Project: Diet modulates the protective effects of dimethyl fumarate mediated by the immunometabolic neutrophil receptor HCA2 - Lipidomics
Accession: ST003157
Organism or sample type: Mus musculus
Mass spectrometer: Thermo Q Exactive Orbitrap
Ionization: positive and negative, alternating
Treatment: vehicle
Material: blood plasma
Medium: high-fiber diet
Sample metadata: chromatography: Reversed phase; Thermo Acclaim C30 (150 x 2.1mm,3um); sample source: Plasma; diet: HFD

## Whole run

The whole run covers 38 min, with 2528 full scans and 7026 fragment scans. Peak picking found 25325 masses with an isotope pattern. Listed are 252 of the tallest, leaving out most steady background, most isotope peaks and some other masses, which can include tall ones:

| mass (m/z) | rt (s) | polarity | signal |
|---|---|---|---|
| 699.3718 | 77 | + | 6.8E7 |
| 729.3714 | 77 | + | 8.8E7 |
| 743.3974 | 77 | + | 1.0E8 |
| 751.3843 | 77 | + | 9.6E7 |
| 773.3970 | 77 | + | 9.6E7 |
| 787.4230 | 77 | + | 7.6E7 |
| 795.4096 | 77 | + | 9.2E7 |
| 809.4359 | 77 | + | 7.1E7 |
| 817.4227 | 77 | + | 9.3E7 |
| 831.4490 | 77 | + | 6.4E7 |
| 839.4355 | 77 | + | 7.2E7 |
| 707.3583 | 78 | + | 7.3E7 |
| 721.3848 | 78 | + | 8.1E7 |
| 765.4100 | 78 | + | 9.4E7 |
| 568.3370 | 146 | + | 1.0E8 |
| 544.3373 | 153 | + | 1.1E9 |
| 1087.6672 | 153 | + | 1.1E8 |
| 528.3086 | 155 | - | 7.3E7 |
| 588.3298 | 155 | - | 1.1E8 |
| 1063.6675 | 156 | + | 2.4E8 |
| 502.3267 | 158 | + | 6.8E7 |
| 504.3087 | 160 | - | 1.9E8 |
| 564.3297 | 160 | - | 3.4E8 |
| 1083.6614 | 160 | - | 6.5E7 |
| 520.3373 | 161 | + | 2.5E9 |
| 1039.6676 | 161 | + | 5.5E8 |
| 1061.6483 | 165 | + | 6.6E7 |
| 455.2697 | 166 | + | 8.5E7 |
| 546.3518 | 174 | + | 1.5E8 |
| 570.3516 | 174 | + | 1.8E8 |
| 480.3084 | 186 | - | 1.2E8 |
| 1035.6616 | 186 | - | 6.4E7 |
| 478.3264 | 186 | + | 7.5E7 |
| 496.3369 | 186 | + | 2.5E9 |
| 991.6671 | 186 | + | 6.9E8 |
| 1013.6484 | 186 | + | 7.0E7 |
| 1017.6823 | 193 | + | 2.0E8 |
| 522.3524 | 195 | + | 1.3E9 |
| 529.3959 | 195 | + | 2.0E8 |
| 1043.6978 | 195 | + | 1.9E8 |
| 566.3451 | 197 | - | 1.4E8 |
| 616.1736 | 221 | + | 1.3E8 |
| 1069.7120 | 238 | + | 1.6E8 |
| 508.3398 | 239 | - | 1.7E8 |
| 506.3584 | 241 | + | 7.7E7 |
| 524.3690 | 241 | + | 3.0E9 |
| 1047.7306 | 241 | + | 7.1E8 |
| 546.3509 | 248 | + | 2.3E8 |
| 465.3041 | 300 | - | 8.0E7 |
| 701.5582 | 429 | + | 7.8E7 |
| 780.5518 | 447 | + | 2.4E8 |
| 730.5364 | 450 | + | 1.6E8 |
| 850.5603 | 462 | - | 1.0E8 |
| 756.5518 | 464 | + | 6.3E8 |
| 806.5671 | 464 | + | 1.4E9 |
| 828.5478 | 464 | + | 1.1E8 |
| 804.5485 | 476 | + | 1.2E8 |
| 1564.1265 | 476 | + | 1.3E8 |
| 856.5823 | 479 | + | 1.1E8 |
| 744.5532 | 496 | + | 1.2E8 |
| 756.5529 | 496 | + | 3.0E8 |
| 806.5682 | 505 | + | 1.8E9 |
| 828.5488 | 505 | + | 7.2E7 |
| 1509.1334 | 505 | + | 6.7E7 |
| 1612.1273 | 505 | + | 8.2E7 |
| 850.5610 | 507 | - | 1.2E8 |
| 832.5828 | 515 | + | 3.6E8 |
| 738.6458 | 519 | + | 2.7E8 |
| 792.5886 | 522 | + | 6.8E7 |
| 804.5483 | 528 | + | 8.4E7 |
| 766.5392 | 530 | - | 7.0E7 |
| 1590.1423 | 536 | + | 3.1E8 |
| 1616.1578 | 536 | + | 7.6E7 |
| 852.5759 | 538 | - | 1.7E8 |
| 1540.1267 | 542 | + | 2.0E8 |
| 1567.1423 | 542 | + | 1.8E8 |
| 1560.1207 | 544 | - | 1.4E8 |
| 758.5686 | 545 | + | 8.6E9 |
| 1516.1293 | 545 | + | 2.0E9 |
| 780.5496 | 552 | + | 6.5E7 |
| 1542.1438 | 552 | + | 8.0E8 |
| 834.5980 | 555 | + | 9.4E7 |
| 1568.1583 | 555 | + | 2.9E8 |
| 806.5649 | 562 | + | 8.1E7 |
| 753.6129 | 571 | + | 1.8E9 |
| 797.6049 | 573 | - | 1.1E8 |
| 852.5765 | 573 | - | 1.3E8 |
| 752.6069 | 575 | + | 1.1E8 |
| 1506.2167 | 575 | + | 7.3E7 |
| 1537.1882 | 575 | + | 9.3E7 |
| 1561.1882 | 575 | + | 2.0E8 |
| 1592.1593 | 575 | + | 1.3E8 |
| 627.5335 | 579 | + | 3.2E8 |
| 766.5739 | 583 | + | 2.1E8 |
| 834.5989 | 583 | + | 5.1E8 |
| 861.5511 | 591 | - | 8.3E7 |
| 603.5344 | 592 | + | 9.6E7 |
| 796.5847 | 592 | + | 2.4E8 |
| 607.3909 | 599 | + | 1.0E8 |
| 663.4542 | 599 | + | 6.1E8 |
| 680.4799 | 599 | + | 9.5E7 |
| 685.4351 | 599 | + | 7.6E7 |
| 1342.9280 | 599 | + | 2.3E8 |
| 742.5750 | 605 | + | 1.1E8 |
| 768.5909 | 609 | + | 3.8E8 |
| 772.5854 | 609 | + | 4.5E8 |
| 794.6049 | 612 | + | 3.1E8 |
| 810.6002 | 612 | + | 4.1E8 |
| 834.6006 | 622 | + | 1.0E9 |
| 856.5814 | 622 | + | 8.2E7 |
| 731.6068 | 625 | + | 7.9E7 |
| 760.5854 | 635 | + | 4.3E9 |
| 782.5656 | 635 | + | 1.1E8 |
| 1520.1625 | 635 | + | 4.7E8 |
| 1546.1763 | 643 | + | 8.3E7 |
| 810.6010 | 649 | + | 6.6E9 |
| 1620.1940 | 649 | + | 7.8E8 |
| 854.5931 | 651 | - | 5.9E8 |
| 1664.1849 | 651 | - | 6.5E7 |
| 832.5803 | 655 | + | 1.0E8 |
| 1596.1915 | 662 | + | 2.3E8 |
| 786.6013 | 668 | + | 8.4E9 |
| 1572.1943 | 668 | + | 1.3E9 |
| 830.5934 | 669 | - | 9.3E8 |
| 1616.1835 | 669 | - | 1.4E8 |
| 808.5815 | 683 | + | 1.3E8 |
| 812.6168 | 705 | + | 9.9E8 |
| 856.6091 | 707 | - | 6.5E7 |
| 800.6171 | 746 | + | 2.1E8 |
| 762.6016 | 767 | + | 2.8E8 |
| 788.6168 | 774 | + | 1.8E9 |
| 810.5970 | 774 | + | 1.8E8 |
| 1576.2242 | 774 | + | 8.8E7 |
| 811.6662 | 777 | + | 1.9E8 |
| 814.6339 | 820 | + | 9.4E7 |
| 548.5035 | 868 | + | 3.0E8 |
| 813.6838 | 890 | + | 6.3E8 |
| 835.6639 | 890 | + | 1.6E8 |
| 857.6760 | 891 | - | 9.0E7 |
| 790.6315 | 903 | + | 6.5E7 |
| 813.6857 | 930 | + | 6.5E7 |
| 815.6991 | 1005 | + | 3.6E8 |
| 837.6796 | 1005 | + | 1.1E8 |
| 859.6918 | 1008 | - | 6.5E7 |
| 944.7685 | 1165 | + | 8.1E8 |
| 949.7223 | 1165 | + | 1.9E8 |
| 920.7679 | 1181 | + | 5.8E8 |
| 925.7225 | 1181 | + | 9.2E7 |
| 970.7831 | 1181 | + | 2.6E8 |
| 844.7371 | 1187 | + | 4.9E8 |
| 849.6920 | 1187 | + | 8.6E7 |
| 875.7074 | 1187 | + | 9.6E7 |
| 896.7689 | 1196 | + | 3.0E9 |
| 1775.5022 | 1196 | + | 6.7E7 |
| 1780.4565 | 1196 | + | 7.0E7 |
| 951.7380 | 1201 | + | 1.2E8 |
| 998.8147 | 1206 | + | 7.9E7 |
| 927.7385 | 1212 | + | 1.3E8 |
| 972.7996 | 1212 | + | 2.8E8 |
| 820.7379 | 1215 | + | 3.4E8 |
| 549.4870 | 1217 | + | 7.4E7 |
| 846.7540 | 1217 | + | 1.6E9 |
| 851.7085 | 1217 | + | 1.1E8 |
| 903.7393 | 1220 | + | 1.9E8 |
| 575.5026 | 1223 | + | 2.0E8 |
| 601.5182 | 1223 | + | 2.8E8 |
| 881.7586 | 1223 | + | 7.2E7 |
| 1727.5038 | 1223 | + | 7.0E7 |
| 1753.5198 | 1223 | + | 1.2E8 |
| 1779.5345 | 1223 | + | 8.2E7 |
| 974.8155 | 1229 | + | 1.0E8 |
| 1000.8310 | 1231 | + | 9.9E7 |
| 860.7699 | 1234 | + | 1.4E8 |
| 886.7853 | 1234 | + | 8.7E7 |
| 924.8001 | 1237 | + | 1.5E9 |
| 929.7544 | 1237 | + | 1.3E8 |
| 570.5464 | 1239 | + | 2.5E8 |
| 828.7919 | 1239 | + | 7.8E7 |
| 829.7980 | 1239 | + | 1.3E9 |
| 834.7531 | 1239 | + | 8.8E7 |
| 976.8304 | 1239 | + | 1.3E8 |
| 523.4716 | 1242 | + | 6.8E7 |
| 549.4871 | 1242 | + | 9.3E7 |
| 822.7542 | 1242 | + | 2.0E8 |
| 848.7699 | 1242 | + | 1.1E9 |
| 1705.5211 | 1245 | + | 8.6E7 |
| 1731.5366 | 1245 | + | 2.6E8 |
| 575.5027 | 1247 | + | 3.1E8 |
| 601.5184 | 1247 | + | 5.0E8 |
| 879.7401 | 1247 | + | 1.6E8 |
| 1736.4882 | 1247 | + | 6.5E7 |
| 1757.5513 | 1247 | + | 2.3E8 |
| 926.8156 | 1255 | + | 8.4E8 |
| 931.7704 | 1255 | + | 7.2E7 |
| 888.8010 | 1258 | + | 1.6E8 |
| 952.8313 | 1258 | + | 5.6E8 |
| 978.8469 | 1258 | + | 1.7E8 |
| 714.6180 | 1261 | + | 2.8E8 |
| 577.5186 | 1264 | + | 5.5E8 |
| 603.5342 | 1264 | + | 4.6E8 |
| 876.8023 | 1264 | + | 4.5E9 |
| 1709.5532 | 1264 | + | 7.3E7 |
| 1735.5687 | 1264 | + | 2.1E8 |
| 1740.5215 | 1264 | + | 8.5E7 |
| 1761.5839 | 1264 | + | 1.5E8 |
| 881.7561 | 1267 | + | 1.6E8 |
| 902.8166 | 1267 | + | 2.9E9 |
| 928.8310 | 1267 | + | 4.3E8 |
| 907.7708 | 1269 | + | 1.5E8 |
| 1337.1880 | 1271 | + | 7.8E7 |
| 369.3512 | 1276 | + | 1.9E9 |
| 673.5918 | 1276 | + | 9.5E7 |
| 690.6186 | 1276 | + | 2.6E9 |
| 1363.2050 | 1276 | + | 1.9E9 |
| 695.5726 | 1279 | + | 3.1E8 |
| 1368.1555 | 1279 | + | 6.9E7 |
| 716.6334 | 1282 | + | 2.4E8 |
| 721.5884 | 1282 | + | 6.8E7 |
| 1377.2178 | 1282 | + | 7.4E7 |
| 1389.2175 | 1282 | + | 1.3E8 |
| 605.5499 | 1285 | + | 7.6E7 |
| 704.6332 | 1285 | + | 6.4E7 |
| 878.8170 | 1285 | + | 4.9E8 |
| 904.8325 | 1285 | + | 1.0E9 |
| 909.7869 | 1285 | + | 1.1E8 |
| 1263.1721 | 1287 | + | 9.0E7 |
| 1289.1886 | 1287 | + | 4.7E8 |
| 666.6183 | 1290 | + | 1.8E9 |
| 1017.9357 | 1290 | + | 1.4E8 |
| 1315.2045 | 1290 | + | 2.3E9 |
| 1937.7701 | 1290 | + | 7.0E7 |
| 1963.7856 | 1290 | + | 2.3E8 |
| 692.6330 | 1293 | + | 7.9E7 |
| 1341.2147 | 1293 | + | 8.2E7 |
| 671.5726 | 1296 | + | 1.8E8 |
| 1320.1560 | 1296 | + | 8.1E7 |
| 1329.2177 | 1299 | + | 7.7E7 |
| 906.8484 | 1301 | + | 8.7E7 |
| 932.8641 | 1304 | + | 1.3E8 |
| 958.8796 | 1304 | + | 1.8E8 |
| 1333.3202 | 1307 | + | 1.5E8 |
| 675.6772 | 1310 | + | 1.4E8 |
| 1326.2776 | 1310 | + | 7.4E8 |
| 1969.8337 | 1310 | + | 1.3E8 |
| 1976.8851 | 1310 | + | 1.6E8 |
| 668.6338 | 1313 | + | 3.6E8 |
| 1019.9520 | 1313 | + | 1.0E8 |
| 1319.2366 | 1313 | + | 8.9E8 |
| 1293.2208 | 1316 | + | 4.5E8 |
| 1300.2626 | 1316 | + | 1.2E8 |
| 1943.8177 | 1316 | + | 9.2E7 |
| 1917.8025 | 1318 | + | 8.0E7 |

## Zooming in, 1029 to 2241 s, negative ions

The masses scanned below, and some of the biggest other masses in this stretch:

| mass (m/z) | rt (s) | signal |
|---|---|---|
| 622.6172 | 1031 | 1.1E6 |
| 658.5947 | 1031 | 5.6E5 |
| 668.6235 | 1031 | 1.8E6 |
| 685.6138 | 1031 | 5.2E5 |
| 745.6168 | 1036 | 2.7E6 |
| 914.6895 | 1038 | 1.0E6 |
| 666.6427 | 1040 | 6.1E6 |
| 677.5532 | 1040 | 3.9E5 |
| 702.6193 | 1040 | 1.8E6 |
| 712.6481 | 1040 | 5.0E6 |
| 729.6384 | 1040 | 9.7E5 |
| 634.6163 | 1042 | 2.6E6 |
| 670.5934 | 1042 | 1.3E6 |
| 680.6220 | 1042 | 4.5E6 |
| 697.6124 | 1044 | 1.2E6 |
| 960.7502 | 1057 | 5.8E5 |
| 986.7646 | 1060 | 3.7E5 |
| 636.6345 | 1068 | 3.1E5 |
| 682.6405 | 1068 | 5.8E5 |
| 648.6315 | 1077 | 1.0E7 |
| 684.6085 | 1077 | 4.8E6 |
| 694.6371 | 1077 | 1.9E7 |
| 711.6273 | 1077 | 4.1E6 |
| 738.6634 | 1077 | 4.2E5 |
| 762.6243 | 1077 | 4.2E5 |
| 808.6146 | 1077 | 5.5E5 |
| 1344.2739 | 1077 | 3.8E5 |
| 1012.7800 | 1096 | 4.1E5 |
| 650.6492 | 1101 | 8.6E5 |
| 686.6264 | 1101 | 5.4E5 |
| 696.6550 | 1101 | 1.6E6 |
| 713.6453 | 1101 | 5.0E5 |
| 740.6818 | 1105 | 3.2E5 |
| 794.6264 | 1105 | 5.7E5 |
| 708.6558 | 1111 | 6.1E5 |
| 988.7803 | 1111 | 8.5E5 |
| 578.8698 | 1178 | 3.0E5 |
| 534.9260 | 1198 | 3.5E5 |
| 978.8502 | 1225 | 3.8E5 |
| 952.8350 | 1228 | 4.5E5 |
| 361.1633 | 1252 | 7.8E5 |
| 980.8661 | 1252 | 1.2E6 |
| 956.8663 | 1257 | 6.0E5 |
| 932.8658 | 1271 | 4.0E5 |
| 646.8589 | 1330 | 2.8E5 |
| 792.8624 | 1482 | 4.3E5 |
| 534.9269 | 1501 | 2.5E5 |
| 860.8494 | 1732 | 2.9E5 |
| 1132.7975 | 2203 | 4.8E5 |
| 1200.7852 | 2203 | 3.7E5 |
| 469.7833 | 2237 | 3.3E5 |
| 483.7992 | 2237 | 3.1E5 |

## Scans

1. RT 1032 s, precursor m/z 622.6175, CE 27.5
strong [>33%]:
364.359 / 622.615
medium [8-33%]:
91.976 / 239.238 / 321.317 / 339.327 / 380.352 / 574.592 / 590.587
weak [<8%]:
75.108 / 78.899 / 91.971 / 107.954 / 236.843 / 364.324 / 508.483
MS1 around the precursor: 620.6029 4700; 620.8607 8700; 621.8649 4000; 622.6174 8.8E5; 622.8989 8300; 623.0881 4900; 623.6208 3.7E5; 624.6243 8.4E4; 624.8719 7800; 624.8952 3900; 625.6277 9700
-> Tentatively the lipid Cer 40:0;O2 (C40H81NO3, [M-H]-). Estimated probability 0.51.
Peak formulas, by exact mass: 622.615 precursor; 590.587 C39H76NO2- loss of CH4O; 574.592 C39H76NO- loss of CH4O2; 380.352 C24H46NO2-; 364.359 C24H46NO-; 339.327 C22H43O2-; 321.317 C22H41O-; 239.238 C16H31O-

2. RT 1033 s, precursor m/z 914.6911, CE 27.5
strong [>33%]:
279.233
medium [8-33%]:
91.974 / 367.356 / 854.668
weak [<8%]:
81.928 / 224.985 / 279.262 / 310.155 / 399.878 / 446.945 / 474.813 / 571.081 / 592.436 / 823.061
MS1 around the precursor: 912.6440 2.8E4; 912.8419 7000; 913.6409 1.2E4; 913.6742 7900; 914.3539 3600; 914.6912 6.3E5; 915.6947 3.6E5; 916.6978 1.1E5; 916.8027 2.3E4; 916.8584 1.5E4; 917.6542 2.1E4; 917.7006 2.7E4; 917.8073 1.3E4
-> Ion C51H97NO10P-, likely [M+HCOO]- of C50H96NO8P; structure open. Estimated probability 0.97. Class: Glycerophospholipids.
Peak formulas, by exact mass: 854.668 C49H93NO8P- loss of C2H4O2; 592.436 C31H63NO7P-; 279.233 C18H31O2-

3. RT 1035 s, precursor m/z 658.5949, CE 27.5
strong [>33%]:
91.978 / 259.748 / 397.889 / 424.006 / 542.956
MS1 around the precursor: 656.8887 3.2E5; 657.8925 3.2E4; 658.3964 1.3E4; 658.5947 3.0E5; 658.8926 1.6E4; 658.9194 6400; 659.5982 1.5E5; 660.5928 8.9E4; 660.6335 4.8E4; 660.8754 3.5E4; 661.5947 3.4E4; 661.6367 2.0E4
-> Comes out with scan 1, and the two masses fit one molecule, C40H81NO3, as [M-H]- there and [M+Cl]- here. Going by this scan only: Reads as inorganic or metal-containing ion. Estimated probability 0.65.

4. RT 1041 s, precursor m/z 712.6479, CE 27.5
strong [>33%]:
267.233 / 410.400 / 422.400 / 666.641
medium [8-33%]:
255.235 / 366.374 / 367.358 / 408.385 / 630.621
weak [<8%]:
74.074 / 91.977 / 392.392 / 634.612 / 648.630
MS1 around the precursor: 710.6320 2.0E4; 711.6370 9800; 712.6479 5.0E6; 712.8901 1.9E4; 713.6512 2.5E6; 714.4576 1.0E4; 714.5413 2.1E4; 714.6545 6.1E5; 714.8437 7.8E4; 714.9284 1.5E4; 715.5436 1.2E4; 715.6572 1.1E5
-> The ion is C43H86NO6-. Estimated probability 1.00. Class: Sphingolipids.
Peak formulas, by exact mass: 666.641 C42H84NO4- loss of CH2O2; 648.630 C42H82NO3- loss of CH2O2 + H2O; 630.621 C42H80NO2-; 422.400 C27H52NO2-; 410.400 C26H52NO2-; 408.385 C26H50NO2-; 392.392 C26H50NO-; 367.358 C24H47O2-; 366.374 C24H48NO-; 267.233 C17H31O2-; 255.235 C16H31O2-

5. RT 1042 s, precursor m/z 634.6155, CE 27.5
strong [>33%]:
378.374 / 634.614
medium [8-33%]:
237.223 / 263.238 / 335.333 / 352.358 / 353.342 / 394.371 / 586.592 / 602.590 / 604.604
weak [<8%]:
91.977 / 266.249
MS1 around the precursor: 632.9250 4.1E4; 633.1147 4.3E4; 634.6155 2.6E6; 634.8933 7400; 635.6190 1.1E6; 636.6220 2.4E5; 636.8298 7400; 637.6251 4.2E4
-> The ion is C41H80NO3-. Estimated probability 1.00. Class: Sphingolipids.
Peak formulas, by exact mass: 634.614 precursor; 604.604 C40H78NO2- loss of CH2O; 602.590 C40H76NO2- loss of CH4O; 586.592 C40H76NO- loss of CH4O2; 394.371 C25H48NO2-; 378.374 C25H48NO-; 353.342 C23H45O2-; 352.358 C23H46NO-; 335.333 C23H43O-; 263.238 C18H31O-; 237.223 C16H29O-

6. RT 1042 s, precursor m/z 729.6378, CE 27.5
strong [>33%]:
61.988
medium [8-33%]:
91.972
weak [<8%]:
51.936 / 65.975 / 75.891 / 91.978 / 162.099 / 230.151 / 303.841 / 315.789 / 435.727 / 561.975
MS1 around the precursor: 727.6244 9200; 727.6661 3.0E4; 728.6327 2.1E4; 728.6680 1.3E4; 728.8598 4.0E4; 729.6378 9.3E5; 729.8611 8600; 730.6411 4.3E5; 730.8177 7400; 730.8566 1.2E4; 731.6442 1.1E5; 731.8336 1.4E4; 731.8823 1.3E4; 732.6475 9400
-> Comes out with scan 4, and together they fit one molecule, C42H85NO4, as [M+HCOO]- there and [M+NO3]- here. Going by this scan only: Candidate ion formulas, none certain: C42H85N2O7- 0.10. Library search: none.

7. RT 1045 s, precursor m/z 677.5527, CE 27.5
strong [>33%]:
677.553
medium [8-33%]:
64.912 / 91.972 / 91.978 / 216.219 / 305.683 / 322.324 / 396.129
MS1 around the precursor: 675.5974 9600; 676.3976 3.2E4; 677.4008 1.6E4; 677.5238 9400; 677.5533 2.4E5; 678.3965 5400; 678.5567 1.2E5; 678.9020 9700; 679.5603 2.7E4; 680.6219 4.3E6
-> Reads as inorganic or metal-containing ion. Estimated probability 0.65.

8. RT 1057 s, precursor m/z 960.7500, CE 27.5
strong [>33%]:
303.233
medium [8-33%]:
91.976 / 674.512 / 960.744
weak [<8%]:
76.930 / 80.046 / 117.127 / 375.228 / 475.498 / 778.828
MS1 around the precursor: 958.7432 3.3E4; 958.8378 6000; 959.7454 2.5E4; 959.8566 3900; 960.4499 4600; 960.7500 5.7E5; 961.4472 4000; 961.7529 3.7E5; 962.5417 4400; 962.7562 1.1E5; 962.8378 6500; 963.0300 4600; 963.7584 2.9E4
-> Tentatively CCCCCC=CCC=CCC=CCC=CCCCC(=O)OC(COC=CCCCCCCCCCCCCCCCCCC)COP(=O)(O)OCCNC(=O)CCCCCCCCCCC or a related isomer (C57H104NO8P, [M-H]-). Estimated probability 0.52. Class: Glycerophospholipids. A better scan would help confirm this.
Peak formulas, by exact mass: 960.744 precursor; 674.512 C37H73NO7P-; 303.233 C20H31O2-

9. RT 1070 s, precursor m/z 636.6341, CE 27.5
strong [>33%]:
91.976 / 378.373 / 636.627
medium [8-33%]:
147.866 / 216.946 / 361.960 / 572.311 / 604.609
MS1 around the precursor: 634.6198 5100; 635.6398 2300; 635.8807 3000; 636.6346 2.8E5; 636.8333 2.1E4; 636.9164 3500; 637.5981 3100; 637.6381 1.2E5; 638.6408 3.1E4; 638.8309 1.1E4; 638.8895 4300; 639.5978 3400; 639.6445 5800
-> Reads as inorganic or metal-containing ion. Estimated probability 0.65.

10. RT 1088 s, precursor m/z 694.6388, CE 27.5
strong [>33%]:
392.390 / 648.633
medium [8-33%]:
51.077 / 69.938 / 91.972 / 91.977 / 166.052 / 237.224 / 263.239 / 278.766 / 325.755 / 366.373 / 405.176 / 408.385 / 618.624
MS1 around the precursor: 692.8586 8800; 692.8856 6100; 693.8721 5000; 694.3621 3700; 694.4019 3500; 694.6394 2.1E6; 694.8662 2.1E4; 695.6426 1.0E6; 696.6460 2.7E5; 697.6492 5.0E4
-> The ion is C43H84NO5-. Estimated probability 1.00. Class: Sphingolipids.
Peak formulas, by exact mass: 648.633 C42H82NO3- loss of CH2O2; 618.624 C41H80NO2- loss of C2H4O3; 408.385 C26H50NO2-; 392.390 C26H50NO-; 366.373 C24H48NO-; 263.239 C18H31O-; 237.224 C16H29O-; 166.052 C8H8NO3-

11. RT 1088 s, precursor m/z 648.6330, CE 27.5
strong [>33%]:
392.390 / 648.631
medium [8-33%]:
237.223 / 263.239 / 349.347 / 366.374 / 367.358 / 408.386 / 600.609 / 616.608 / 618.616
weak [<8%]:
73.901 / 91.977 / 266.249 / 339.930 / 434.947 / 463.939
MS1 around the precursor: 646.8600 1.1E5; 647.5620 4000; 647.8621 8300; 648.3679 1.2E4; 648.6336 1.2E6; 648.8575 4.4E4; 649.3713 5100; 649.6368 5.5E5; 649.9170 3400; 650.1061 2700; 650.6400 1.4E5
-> Comes out with scan 10, and the two masses fit one molecule, C42H83NO3, as [M+HCOO]- there and [M-H]- here. C42H83NO3, [M-H]-: Cer 42:1;O2 or an isomer (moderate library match). (ceramide).
Peak formulas, by exact mass: 648.631 precursor; 408.386 C26H50NO2-; 392.390 C26H50NO-; 367.358 C24H47O2-; 366.374 C24H48NO-; 349.347 C24H45O-; 266.249 C17H32NO-; 263.239 C18H31O-; 237.223 C16H29O-

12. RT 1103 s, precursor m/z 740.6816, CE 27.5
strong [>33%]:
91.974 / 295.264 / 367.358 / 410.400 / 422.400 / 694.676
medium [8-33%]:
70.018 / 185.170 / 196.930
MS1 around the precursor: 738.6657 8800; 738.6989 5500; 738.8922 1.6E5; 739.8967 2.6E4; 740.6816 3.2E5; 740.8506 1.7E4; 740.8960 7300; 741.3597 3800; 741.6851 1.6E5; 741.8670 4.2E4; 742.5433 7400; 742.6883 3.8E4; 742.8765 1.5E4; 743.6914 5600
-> Tentative composition C45H90NO6-. Estimated probability 0.80. Class: Sphingolipids.
Peak formulas, by exact mass: 694.676 C44H88NO4- loss of CH2O2; 422.400 C27H52NO2-; 410.400 C26H52NO2-; 367.358 C24H47O2-; 295.264 C19H35O2-

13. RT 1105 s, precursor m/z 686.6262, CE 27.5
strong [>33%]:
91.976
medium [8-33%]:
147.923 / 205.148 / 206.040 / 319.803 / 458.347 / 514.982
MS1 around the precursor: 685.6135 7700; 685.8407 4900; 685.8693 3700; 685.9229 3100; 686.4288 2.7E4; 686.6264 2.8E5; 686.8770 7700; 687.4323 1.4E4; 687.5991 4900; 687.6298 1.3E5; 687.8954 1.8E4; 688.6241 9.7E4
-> Reads as inorganic or metal-containing ion. Estimated probability 0.65.

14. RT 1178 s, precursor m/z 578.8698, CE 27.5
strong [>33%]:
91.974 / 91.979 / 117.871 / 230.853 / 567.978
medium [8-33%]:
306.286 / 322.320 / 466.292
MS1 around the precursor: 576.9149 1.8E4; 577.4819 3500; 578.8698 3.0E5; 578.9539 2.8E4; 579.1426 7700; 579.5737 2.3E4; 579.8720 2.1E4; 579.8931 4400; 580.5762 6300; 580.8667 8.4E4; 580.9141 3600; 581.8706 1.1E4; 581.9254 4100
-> Reads as inorganic or metal-containing ion. Estimated probability 0.65.

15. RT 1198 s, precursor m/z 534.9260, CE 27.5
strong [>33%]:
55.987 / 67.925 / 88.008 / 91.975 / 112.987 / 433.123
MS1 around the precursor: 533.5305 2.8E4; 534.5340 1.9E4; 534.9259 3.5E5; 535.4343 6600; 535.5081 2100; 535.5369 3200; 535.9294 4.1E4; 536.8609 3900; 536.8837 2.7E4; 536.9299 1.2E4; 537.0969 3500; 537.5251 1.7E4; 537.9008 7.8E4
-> Reads as inorganic or metal-containing ion. Estimated probability 0.65.

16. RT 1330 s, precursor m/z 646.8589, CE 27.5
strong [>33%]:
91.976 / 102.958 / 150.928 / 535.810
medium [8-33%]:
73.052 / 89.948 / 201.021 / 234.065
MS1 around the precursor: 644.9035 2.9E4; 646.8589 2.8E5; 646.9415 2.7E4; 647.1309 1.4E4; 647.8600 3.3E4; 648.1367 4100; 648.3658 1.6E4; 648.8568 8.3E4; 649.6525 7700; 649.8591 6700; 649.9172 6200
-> Reads as inorganic or metal-containing ion. Estimated probability 0.65.

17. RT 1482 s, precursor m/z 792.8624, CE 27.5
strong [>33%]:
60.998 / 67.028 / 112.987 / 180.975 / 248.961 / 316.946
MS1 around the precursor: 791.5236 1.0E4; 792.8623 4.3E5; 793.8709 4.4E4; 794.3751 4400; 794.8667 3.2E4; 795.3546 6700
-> Probably not a sample metabolite as such: salt cluster ion, C12H8O20F6Na9-. Estimated probability 0.64.

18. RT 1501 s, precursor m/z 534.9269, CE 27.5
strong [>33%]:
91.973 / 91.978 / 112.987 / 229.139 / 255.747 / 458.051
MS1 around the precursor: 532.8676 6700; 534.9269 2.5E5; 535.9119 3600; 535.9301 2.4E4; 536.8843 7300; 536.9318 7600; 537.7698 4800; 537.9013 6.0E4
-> Reads as inorganic or metal-containing ion. Estimated probability 0.65.

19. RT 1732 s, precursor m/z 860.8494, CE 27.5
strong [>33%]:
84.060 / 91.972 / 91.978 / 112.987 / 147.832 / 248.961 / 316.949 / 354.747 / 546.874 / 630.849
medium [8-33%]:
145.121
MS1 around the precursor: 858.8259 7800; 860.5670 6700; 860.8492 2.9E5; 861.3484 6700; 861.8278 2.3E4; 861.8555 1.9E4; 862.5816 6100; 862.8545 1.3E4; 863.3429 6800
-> Probably not a sample metabolite as such: salt cluster ion, C13H13O26Na12-. Estimated probability 0.59.

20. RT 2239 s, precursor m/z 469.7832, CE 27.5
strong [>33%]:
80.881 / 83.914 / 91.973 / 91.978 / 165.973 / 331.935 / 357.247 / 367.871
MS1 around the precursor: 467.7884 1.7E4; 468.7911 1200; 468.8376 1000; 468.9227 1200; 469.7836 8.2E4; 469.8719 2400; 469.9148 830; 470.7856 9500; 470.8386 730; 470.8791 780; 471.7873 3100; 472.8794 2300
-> Reads as inorganic or metal-containing ion. Estimated probability 0.65.

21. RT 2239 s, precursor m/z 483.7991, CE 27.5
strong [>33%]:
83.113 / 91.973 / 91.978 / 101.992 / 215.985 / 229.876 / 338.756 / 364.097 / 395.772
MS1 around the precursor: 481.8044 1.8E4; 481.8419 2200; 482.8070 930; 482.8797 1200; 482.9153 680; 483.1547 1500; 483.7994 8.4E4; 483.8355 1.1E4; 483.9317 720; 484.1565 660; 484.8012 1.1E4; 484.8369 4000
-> Reads as inorganic or metal-containing ion. Estimated probability 0.65.

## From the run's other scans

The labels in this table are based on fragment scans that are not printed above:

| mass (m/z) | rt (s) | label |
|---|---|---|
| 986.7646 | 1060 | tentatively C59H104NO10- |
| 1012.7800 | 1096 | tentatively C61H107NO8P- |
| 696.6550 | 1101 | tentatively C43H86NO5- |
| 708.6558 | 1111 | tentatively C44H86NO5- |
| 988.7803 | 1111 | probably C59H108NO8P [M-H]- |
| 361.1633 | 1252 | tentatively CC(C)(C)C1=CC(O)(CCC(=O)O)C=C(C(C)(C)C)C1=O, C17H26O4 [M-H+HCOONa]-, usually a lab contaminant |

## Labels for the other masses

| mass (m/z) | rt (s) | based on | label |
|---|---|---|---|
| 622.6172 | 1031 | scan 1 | tentatively Cer 40:0;O2, C40H81NO3 [M-H]- |
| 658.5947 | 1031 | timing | probably [M+Cl]- of the molecule that gives 622.6172 (tentatively Cer 40:0;O2) |
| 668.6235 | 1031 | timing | probably [M+HCOO]- of the molecule that gives 622.6172 (tentatively Cer 40:0;O2) |
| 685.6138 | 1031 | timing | probably [M+NO3]- of the molecule that gives 622.6172 (tentatively Cer 40:0;O2) |
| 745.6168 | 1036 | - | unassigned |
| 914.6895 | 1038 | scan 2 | probably C50H96NO8P [M+HCOO]- |
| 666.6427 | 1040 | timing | probably [M-H]- of the molecule that gives 712.6481 (C42H85NO4) |
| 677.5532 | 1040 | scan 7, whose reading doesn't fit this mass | unassigned |
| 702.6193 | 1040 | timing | probably [M+Cl]- of the molecule that gives 712.6481 (C42H85NO4) |
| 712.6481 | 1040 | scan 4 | C43H86NO6-, which with 666.6427, 702.6193 and 729.6384 fits [M+HCOO]- of C42H85NO4 |
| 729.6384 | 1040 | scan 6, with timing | probably [M+NO3]- of the molecule that gives 712.6481 (C42H85NO4) |
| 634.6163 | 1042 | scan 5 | C41H80NO3-, which with 680.6220, 670.5934 and 697.6124 fits [M-H]- of C41H81NO3 |
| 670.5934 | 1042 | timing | probably [M+Cl]- of the molecule that gives 634.6163 (C41H81NO3) |
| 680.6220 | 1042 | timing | probably [M+HCOO]- of the molecule that gives 634.6163 (C41H81NO3) |
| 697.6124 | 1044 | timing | probably [M+NO3]- of the molecule that gives 634.6163 (C41H81NO3) |
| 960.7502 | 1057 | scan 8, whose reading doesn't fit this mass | unassigned |
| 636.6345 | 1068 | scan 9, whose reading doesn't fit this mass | unassigned |
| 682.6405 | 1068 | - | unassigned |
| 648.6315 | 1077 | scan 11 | tentatively Cer 42:1;O2 or an isomer, C42H83NO3 [M-H]- |
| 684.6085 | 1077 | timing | probably [M+Cl]- of the molecule that gives 648.6315 (tentatively Cer 42:1;O2 or an isomer) |
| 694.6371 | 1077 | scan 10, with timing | probably [M+HCOO]- of the molecule that gives 648.6315 (tentatively Cer 42:1;O2 or an isomer) |
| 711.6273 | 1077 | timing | probably [M+NO3]- of the molecule that gives 648.6315 (tentatively Cer 42:1;O2 or an isomer) |
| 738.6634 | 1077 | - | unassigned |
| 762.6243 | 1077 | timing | probably [M+CF3COO]- of the molecule that gives 648.6315 (tentatively Cer 42:1;O2 or an isomer) |
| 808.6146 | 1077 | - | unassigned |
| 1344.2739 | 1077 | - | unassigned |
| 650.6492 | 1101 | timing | probably [M-H]- of the molecule that gives 696.6550 (tentatively C42H85NO3) |
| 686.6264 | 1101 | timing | probably [M+Cl]- of the molecule that gives 696.6550 (tentatively C42H85NO3) |
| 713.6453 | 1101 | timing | probably [M+NO3]- of the molecule that gives 696.6550 (tentatively C42H85NO3) |
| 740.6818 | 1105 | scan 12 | tentatively C45H90NO6- |
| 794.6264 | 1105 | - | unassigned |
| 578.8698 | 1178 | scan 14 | probably an inorganic or metal-containing ion |
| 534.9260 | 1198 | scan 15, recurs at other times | probably an inorganic or metal-containing ion (perhaps background, or a peak's tail) |
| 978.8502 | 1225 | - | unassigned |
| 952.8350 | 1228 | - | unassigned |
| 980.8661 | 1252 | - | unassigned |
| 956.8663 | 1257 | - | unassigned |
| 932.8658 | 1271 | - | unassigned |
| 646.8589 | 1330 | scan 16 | probably an inorganic or metal-containing ion |
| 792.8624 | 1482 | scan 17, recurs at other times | probably a salt cluster ion (perhaps background, or a peak's tail) |
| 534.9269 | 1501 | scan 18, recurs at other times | probably an inorganic or metal-containing ion (perhaps background, or a peak's tail) |
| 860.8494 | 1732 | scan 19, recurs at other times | probably a salt cluster ion (perhaps background, or a peak's tail) |
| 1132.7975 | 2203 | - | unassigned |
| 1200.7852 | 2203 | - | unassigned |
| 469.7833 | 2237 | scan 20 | probably an inorganic or metal-containing ion |
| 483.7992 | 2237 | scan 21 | probably an inorganic or metal-containing ion |

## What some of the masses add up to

- At 1031 s, 4 masses probably come from one molecule, tentatively Cer 40:0;O2 (C40H81NO3): 622.6172 [M-H]-, 668.6235 [M+HCOO]-, 658.5947 [M+Cl]- and 685.6138 [M+NO3]-.
- At 1040 s, 4 masses probably come from one molecule, C42H85NO4: 712.6481 [M+HCOO]-, 666.6427 [M-H]-, 702.6193 [M+Cl]- and 729.6384 [M+NO3]-.
- At 1042 s, 4 masses probably come from one molecule, C41H81NO3: 634.6163 [M-H]-, 680.6220 [M+HCOO]-, 670.5934 [M+Cl]- and 697.6124 [M+NO3]-.
- At 1077 s, 5 masses probably come from one molecule, tentatively Cer 42:1;O2 or an isomer (C42H83NO3): 648.6315 [M-H]-, 694.6371 [M+HCOO]-, 684.6085 [M+Cl]-, 711.6273 [M+NO3]- and 762.6243 [M+CF3COO]-.
- At 1101 s, 4 masses probably come from one molecule, C42H85NO3: 696.6550 [M+HCOO]-, 650.6492 [M-H]-, 686.6264 [M+Cl]- and 713.6453 [M+NO3]-.